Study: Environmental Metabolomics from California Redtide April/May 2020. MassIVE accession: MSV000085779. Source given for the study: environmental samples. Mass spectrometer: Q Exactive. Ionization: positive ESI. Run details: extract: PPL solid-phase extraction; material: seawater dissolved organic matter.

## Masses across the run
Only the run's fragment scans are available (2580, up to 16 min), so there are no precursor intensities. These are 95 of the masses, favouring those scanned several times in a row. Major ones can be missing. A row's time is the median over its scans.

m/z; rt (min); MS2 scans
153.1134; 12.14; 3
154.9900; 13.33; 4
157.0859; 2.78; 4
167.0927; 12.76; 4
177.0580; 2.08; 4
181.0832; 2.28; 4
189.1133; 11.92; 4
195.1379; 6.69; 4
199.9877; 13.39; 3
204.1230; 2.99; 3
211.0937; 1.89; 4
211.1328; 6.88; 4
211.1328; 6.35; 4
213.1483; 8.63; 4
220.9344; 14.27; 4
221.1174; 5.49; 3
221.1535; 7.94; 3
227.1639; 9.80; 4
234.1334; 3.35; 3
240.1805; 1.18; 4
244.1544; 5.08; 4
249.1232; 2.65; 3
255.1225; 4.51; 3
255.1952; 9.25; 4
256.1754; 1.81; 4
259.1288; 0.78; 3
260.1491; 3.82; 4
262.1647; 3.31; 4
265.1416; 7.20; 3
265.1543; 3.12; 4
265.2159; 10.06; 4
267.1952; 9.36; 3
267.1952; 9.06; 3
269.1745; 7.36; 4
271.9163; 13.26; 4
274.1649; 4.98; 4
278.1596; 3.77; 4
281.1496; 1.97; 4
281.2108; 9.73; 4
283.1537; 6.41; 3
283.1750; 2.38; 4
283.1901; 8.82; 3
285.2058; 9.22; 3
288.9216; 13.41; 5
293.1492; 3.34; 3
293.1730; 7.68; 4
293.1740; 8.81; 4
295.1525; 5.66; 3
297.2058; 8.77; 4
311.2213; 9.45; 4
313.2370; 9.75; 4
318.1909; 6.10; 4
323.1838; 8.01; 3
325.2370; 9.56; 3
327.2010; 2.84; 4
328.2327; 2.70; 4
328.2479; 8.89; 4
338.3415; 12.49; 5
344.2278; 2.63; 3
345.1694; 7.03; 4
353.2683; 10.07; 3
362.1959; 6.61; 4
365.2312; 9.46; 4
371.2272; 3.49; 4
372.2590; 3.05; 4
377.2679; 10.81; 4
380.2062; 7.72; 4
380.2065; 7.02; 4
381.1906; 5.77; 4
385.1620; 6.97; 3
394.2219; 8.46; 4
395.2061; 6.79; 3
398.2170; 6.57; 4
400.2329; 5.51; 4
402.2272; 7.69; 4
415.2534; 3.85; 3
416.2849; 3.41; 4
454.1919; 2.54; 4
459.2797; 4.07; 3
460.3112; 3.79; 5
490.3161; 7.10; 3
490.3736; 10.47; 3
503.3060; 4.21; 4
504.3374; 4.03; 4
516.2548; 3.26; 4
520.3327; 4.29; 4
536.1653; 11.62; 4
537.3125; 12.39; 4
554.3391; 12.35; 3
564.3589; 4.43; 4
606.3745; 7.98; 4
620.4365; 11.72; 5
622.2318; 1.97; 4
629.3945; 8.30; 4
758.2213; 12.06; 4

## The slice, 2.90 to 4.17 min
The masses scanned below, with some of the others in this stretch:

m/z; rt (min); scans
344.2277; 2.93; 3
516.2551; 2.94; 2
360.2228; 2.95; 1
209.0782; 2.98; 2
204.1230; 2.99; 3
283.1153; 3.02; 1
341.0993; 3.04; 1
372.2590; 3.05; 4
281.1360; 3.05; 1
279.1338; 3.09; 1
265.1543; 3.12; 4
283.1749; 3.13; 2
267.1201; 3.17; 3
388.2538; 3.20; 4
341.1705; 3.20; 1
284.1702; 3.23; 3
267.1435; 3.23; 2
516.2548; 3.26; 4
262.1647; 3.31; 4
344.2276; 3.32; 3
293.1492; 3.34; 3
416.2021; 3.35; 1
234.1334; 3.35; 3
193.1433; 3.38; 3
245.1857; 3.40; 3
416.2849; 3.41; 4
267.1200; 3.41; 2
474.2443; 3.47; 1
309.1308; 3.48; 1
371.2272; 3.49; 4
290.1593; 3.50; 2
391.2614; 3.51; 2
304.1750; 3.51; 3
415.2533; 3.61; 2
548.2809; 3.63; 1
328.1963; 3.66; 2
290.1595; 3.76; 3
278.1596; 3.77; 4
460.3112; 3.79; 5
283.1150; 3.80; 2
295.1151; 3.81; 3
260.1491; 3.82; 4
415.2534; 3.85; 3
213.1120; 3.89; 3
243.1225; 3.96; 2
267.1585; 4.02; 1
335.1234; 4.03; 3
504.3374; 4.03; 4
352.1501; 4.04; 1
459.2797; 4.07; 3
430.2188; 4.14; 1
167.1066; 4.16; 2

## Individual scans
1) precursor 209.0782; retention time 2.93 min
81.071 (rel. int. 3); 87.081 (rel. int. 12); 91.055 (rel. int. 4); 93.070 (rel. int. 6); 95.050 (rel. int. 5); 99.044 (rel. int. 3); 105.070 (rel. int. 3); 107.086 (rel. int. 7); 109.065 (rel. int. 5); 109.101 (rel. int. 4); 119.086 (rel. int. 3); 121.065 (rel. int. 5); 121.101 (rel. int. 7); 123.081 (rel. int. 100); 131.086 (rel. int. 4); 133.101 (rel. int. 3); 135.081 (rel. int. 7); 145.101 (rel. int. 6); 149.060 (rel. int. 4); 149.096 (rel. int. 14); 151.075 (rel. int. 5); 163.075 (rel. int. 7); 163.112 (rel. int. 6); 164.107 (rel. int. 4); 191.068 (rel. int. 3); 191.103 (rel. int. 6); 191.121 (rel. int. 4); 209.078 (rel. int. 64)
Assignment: C9H14NaO4+; most likely C9H14O4 as [M+Na]+. No structure assigned. Estimated probability 0.77.
Peak assignments: 87.081 C5H11O+ | 93.070 C7H9+ | 95.050 C6H7O+ | 107.086 C8H11+ | 109.065 C7H9O+ | 121.065 C8H9O+ | 149.060 C9H9O2+ | 151.075 C9H11O2+ | 209.078 C9H14NaO4+ (precursor)

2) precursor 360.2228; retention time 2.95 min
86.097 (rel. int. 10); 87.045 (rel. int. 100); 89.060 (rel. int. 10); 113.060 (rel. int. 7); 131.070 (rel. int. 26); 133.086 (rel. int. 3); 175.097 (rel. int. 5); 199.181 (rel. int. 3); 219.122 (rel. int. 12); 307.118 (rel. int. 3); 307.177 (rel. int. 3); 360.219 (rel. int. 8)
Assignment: Ion formula probably C14H34NO9+. Another ion of the same compound would help confirm this. Estimated probability 0.86.
Peak assignments: 86.097 C5H12N+ | 87.045 C4H7O2+ | 89.060 C4H9O2+ | 113.060 C6H9O2+ | 131.070 C6H11O3+ | 175.097 C8H15O4+

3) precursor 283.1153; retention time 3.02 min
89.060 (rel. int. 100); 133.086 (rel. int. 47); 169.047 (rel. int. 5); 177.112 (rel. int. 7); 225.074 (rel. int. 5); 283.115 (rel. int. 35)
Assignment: C12H20NaO6+; most likely C12H20O6 as [M+Na]+. No structure assigned. This scan alone may not settle the call. Estimated probability 0.73.
Peak assignments: 89.060 C4H9O2+ | 169.047 C6H10NaO4+ | 177.112 C8H17O4+ | 225.074 C9H14NaO5+ (loss of C3H6O) | 283.115 C12H20NaO6+ (precursor)

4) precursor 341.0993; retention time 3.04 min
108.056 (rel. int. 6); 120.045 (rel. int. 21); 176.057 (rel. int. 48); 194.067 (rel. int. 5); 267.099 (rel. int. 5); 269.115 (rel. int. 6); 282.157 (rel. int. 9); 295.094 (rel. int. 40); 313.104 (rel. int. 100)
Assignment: Tentatively Nc1nc2ncc(CN(C=O)c3ccc(C(=O)O)cc3)nc2c(=O)[nH]1 (C15H12N6O4, [M+H]+). Estimated probability 0.54.
Peak assignments: 108.056 C5H6N3+ | 120.045 C7H6NO+ | 176.057 C7H6N5O+ | 194.067 C7H8N5O2+ | 267.099 C13H11N6O+ (loss of C2H2O3) | 269.115 C13H13N6O+ (loss of C2O3) | 295.094 C14H11N6O2+ (loss of CH2O2) | 313.104 C14H13N6O3+ (loss of CO)
Chance of each structure for C15H12N6O4 [M+H]+: Nc1nc2ncc(CN(C=O)c3ccc(C(=O)O)cc3)nc2c(=O)[nH]1 0.54 | Nc1nc2ncc(CNc3ccc(C(=O)C(=O)O)cc3)nc2c(=O)[nH]1 0.05 | other 0.41

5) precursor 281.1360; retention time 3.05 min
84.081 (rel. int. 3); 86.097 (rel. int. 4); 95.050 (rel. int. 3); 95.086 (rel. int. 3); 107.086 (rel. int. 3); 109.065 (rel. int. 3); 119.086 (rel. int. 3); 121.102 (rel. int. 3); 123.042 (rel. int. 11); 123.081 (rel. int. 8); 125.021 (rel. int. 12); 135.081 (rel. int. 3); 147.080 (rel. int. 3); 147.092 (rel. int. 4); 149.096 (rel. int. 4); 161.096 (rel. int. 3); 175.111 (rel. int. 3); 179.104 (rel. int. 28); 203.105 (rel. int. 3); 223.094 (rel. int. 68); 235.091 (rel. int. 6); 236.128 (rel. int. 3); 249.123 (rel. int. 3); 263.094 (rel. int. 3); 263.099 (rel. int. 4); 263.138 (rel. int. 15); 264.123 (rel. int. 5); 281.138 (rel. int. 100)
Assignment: C13H22NaO5+; most likely C13H22O5 as [M+Na]+. No structure assigned. Estimated probability 0.77.
Peak assignments: 95.050 C6H7O+ | 95.086 C7H11+ | 107.086 C8H11+ | 109.065 C7H9O+ | 119.086 C9H11+ | 123.042 C5H8NaO2+ | 125.021 C4H6NaO3+ | 147.080 C10H11O+ | 149.096 C10H13O+ | 161.096 C11H13O+ | 175.111 C12H15O+ | 179.104 C9H16NaO2+ | 203.105 C11H16NaO2+ (loss of C2H6O3) | 223.094 C10H16NaO4+ (loss of C3H6O) | 281.138 C13H22NaO5+ (precursor)

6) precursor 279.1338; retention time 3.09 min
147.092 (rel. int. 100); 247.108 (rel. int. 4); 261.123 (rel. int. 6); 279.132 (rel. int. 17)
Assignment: [M+H]+ of C14H18N2O4, probably alpha-ribazole, Cc1cc2ncn(C3OC(CO)C(O)C3O)c2cc1C. Estimated probability 0.80. Likely class: Nucleoside and nucleotide analogues.
Peak assignments: 147.092 C9H11N2+ | 247.108 C13H15N2O3+ (loss of CH4O) | 261.123 C14H17N2O3+ (loss of H2O) | 279.132 C14H19N2O4+ (precursor)
Chance of each structure for C14H18N2O4 [M+H]+: alpha-ribazole, Cc1cc2ncn(C3OC(CO)C(O)C3O)c2cc1C 0.80 | other 0.20

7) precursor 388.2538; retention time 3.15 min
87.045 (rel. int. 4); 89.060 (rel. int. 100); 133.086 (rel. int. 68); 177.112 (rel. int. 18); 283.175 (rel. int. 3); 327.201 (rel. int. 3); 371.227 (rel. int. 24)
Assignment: Tentatively Octaethylene glycol, OCCOCCOCCOCCOCCOCCOCCOCCO (C16H34O9, [M+NH4]+). Estimated probability 0.56. Likely class: Organooxygen compounds.
Peak assignments: 87.045 C4H7O2+ | 89.060 C4H9O2+ | 177.112 C8H17O4+ | 371.227 C16H35O9+ (loss of NH3)
Chance of each structure for C16H34O9 [M+NH4]+: Octaethylene glycol, OCCOCCOCCOCCOCCOCCOCCOCCO 0.56 | other 0.44

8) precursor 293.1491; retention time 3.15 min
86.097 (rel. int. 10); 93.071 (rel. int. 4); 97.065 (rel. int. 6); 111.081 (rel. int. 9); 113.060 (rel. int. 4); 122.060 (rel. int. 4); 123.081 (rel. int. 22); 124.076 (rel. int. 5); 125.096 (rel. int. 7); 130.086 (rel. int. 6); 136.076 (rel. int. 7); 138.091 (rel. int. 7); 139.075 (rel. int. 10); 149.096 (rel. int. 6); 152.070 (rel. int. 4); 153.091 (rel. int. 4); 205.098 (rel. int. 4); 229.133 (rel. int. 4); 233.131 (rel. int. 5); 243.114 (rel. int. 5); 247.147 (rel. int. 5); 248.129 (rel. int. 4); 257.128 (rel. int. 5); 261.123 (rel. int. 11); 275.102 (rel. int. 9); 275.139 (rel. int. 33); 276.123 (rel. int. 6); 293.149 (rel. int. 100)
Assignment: C15H21N2O4+; most likely C15H20N2O4 as [M+H]+. No structure assigned. Estimated probability 0.82.
Peak assignments: 86.097 C5H12N+ | 93.071 C7H9+ | 97.065 C6H9O+ | 111.081 C7H11O+ | 113.060 C6H9O2+ | 122.060 C7H8NO+ | 124.076 C7H10NO+ | 125.096 C8H13O+ | 130.086 C6H12NO2+ | 136.076 C8H10NO+ | 138.091 C8H12NO+ | 139.075 C8H11O2+ | 149.096 C10H13O+ | 153.091 C9H13O2+ | 205.098 C11H13N2O2+ (loss of C4H8O2) | 243.114 C14H15N2O2+ | 248.129 C14H18NO3+ (loss of CH3NO) | 261.123 C14H17N2O3+ (loss of CH4O) | 275.139 C15H19N2O3+ (loss of H2O) | 276.123 C15H18NO4+ (loss of NH3) | 293.149 C15H21N2O4+ (precursor)
Chance of each structure for C15H20N2O4 [M+H]+: Epiderstatin, CC1CC(C)C(O)=NC1=CC(=O)CC1CC(=O)N=C(O)C1 0.14 | other 0.86

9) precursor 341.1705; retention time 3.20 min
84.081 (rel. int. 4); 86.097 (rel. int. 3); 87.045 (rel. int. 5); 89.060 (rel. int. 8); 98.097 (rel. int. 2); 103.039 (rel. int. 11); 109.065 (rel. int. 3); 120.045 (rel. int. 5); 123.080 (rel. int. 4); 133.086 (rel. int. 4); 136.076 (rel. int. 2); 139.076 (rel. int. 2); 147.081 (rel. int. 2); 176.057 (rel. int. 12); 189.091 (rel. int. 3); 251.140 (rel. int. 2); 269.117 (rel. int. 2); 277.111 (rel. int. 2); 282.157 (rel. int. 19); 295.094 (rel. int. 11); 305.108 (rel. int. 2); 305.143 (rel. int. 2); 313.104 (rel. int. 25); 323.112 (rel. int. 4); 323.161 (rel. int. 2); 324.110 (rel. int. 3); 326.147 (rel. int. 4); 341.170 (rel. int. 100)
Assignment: Ion formula probably C16H25N2O6+. Another ion of the same compound would help confirm this. Estimated probability 0.73.
Peak assignments: 84.081 C5H10N+ | 86.097 C5H12N+ | 87.045 C4H7O2+ | 89.060 C4H9O2+ | 98.097 C6H12N+ | 103.039 C4H7O3+ | 109.065 C7H9O+ | 120.045 C7H6NO+ | 136.076 C8H10NO+ | 139.076 C8H11O2+ | 147.081 C10H11O+ | 176.057 C6H10NO5+ | 189.091 C12H13O2+ | 251.140 C13H19N2O3+ (loss of C3H6O3) | 282.157 C14H22N2O4+• | 323.161 C16H23N2O5+ (loss of H2O) | 326.147 C15H22N2O6+• | 341.170 C16H25N2O6+ (precursor)

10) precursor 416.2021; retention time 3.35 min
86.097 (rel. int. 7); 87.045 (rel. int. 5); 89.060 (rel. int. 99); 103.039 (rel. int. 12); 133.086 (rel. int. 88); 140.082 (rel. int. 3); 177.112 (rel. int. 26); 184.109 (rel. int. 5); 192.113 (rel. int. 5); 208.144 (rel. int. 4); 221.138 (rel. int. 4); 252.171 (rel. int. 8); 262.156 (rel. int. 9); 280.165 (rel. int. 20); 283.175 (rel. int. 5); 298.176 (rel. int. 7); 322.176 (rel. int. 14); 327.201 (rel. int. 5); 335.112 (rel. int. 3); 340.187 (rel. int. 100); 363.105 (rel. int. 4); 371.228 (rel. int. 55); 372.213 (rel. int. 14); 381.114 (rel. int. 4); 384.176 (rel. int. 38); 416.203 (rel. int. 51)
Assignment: Neutral losses: CH4O to 384.176, CO2 to 372.213. Small ions: 103.039 C4H7O3+, 89.060 C4H9O2+, 87.045 C4H7O2+, 86.097 C5H12N+. Ranked ion formulas (unconfirmed): C18H30N3O8+, score 0.36. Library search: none.

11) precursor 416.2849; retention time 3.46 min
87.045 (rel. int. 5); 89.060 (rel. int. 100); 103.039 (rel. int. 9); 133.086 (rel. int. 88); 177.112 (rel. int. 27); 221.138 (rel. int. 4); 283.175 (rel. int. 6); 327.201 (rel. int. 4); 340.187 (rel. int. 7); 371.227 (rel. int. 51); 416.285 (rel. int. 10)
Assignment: C18H42NO9+; most likely C18H38O9 as [M+NH4]+. No structure assigned. Estimated probability 0.84. Likely class: Organooxygen compounds.
Peak assignments: 87.045 C4H7O2+ | 89.060 C4H9O2+ | 103.039 C4H7O3+ | 177.112 C8H17O4+ | 221.138 C10H21O5+ | 327.201 C14H31O8+ (loss of C4H11NO) | 371.227 C16H35O9+ (loss of C2H7N) | 416.285 C18H42NO9+ (precursor)
Chance of each structure for C18H38O9 [M+NH4]+: 3,6,9,12,15,18,21,24-octaoxahexacosan-1-ol, CCOCCOCCOCCOCCOCCOCCOCCOCCO 0.41 | other 0.59

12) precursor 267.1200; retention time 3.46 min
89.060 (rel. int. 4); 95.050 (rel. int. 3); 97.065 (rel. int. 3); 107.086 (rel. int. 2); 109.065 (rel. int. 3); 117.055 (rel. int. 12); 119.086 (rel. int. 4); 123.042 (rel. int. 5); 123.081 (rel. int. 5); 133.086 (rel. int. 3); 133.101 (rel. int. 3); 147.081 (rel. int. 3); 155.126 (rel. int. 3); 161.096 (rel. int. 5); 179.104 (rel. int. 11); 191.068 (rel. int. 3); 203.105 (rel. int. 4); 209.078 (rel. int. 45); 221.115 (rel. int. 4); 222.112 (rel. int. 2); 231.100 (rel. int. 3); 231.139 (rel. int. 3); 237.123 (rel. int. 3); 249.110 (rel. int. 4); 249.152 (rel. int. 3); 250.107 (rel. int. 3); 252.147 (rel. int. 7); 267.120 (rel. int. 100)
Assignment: C12H20NaO5+; most likely C12H20O5 as [M+Na]+. No structure assigned. Estimated probability 0.72.
Peak assignments: 89.060 C4H9O2+ | 95.050 C6H7O+ | 97.065 C6H9O+ | 107.086 C8H11+ | 109.065 C7H9O+ | 117.055 C5H9O3+ | 119.086 C9H11+ | 123.042 C5H8NaO2+ | 147.081 C10H11O+ | 161.096 C11H13O+ | 179.104 C9H16NaO2+ (loss of C3H4O3) | 191.068 C9H12NaO3+ (loss of C3H8O2) | 203.105 C11H16NaO2+ (loss of CH2O2 + H2O) | 209.078 C9H14NaO4+ (loss of C3H6O) | 221.115 C11H18NaO3+ (loss of CH2O2) | 249.110 C12H18NaO4+ (loss of H2O) | 267.120 C12H20NaO5+ (precursor)

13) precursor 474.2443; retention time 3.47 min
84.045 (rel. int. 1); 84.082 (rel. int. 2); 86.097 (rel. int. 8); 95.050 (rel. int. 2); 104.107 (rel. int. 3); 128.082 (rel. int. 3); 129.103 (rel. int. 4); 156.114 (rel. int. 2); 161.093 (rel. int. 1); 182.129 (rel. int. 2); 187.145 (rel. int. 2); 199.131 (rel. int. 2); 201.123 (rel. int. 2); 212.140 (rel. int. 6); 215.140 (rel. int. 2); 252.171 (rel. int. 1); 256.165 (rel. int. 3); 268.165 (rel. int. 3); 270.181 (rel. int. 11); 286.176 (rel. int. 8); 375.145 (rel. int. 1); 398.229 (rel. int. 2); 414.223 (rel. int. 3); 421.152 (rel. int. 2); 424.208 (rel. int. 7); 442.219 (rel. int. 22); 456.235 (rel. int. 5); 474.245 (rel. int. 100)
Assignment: Neutral losses: H2O to 456.235, CH4O to 442.219. Ranked ion formulas (unconfirmed): C21H36N3O9+, score 0.81. If right, neutral C21H35N3O9, [M+H]+. Assuming C21H36N3O9+: assigned ions: 456.235 C21H34N3O8+, 442.219 C20H32N3O8+, 424.208 C20H30N3O7+, 414.223 C19H32N3O7+, 398.229 C19H32N3O6+, 286.176 C13H24N3O4+, 270.181 C13H24N3O3+, 256.165 C12H22N3O3+, 252.171 C13H22N3O2+, 215.140 C10H19N2O3+, 212.140 C10H18N3O2+, 201.123 C9H17N2O3+, 187.145 C9H19N2O2+, 182.129 C9H16N3O+, 161.093 C6H13N2O3+, 156.114 C7H14N3O+, 129.103 C6H13N2O+, 128.082 C5H10N3O+, 104.107 C5H14NO+, 95.050 C6H7O+, 86.097 C5H12N+, 84.082 C5H10N+, 84.045 C4H6NO+. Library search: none.

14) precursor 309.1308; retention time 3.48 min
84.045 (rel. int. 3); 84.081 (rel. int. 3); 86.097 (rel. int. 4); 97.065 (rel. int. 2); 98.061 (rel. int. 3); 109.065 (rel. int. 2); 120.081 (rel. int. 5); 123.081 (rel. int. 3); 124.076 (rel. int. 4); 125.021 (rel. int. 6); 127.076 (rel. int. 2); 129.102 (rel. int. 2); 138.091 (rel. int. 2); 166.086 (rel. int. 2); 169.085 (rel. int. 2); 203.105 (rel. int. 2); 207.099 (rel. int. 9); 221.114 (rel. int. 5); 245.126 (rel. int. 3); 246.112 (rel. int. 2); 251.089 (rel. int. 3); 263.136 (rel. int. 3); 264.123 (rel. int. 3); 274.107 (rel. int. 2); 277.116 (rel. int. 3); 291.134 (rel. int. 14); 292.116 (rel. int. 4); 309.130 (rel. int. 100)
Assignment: Small ions: 138.091 C8H12NO+, 129.102 C6H13N2O+, 127.076 C7H11O2+, 124.076 C7H10NO+, 120.081 C8H10N+, 109.065 C7H9O+, 98.061 C5H8NO+, 97.065 C6H9O+, 86.097 C5H12N+, 84.081 C5H10N+, 84.045 C4H6NO+. No confident formula. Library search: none.

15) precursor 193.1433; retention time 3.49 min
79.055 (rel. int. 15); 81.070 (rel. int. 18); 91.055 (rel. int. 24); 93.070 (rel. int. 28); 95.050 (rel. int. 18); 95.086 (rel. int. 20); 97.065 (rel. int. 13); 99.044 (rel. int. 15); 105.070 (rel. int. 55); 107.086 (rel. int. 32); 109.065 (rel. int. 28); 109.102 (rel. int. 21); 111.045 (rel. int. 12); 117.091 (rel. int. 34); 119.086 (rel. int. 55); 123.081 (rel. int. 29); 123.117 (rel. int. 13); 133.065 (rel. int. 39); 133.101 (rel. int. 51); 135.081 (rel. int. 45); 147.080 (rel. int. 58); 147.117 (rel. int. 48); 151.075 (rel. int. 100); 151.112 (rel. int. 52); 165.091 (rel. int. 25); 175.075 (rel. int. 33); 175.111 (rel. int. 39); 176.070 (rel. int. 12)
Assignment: C9H21O4+; most likely C9H20O4 as [M+H]+. No structure assigned.

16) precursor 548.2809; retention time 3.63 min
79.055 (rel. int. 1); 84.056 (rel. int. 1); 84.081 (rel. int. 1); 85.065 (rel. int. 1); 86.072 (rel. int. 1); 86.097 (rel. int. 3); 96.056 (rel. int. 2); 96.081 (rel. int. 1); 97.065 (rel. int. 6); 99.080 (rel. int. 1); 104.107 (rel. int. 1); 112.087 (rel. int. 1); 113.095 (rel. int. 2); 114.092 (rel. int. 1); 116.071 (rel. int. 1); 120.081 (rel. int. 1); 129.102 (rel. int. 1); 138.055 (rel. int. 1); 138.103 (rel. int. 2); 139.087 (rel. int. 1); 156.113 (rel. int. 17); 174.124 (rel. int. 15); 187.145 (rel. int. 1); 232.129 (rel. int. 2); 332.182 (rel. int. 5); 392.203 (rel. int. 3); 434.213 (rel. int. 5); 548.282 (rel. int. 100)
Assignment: Small ions: 174.124 C7H16N3O2+, 156.113 C7H14N3O+, 138.103 C7H12N3+, 114.092 C6H12NO+, 112.087 C5H10N3+, 97.065 C6H9O+, 96.056 C4H6N3+, 86.097 C5H12N+, 84.081 C5H10N+. Ranked ion formulas (unconfirmed): C24H42N3O11+, score 0.49. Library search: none.

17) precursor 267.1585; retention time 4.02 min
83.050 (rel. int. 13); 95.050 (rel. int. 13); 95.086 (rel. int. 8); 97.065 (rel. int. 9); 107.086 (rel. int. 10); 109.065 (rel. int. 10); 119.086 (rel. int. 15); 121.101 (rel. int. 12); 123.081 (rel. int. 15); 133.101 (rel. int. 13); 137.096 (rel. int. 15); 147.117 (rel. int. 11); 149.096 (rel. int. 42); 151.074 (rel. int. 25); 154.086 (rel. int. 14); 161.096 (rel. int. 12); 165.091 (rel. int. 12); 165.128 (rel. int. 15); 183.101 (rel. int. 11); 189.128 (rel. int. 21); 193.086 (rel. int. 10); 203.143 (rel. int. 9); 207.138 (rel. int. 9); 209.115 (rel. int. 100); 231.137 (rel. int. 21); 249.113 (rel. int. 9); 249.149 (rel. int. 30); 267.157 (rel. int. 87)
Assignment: Neutral losses: H2O to 249.149, 2 H2O to 231.137. Small ions: 165.128 C11H17O+, 149.096 C10H13O+, 147.117 C11H15+, 119.086 C9H11+, 109.065 C7H9O+, 107.086 C8H11+, 97.065 C6H9O+, 95.086 C7H11+, 95.050 C6H7O+, 83.050 C5H7O+. No confident formula. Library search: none.

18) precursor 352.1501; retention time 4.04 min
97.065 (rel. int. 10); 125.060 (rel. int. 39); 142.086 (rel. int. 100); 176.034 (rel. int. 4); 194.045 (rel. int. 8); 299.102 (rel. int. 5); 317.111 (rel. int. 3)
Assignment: Ion formula probably C16H22N3O6+. Estimated probability 0.79.
Peak assignments: 97.065 C6H9O+ | 125.060 C7H9O2+ | 142.086 C7H12NO2+ | 194.045 C9H8NO4+

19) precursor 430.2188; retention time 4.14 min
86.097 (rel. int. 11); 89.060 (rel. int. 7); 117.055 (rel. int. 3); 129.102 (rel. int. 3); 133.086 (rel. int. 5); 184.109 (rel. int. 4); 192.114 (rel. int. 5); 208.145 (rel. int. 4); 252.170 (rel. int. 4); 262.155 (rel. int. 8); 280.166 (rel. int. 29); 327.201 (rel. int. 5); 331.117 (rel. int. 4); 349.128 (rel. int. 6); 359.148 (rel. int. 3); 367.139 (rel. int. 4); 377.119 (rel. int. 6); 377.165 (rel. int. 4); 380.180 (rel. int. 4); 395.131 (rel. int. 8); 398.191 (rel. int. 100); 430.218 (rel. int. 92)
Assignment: Small ions: 89.060 C4H9O2+, 86.097 C5H12N+. No confident formula. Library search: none.

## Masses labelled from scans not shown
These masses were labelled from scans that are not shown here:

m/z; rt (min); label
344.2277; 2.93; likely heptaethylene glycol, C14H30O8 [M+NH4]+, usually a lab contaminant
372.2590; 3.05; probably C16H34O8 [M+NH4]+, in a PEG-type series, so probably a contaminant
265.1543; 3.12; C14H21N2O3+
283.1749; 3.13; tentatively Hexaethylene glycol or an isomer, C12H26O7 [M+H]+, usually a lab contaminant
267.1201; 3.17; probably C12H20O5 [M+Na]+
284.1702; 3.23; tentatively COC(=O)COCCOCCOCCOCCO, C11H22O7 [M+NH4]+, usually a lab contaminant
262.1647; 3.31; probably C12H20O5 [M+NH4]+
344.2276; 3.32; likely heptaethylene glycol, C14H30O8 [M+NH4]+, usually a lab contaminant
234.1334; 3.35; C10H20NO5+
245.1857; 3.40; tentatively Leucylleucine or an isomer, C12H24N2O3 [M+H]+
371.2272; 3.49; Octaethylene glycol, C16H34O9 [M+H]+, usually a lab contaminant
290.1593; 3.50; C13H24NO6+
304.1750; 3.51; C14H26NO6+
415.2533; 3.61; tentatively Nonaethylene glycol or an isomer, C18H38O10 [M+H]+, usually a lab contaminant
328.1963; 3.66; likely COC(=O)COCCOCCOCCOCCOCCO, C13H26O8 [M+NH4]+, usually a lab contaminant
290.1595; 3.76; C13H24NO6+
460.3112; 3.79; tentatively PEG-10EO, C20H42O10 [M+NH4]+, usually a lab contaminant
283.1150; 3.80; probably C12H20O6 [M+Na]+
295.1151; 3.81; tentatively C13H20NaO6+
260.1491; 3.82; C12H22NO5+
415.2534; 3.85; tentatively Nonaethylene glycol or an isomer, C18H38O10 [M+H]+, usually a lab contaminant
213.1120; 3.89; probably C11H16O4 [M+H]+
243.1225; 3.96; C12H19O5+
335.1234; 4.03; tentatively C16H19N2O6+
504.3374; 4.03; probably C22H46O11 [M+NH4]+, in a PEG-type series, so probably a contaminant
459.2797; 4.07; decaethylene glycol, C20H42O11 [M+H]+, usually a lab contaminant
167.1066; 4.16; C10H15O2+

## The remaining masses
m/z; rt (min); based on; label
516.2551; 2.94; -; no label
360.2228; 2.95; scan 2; tentatively C14H34NO9+
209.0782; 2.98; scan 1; probably C9H14O4 [M+Na]+
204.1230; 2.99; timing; probably [M+NH4]+ of the molecule that gives 209.0782 (C9H14O4)
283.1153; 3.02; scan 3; probably C12H20O6 [M+Na]+
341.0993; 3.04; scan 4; tentatively Nc1nc2ncc(CN(C=O)c3ccc(C(=O)O)cc3)nc2c(=O)[nH]1, C15H12N6O4 [M+H]+
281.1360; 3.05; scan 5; probably C13H22O5 [M+Na]+
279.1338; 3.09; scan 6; likely alpha-ribazole, C14H18N2O4 [M+H]+
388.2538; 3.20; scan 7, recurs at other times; tentatively Octaethylene glycol, C16H34O9 [M+NH4]+, usually a lab contaminant (perhaps background, or a peak's tail)
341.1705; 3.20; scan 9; tentatively C16H25N2O6+
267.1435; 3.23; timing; probably [M+H]+ of the molecule that gives 284.1702 (tentatively COC(=O)COCCOCCOCCOCCO), usually a lab contaminant
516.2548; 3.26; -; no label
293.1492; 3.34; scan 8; probably C15H20N2O4 [M+H]+
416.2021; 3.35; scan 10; no label
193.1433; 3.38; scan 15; probably C9H20O4 [M+H]+
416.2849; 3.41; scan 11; probably C18H38O9 [M+NH4]+, in a PEG-type series, so probably a contaminant
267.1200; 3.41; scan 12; probably C12H20O5 [M+Na]+
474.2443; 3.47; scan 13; no label
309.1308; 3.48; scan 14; no label
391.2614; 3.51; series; likely a PEG-type polymer or detergent, in a series with steps of C2H4O
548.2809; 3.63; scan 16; no label
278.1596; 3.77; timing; probably [M+NH4]+ of the molecule that gives 283.1150 (C12H20O6)
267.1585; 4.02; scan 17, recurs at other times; no label (perhaps background, or a peak's tail)
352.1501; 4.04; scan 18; tentatively C16H22N3O6+
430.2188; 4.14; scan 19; no label

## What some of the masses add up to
- At 2.98 min, 2 masses probably come from one molecule, C9H14O4: 209.0782 [M+Na]+ and 204.1230 [M+NH4]+.
- At 3.23 min, 2 masses probably come from one molecule, tentatively COC(=O)COCCOCCOCCOCCO (C11H22O7), usually a lab contaminant: 284.1702 [M+NH4]+ and 267.1435 [M+H]+.
- At 3.80 min, 2 masses probably come from one molecule, C12H20O6: 283.1150 [M+Na]+ and 278.1596 [M+NH4]+.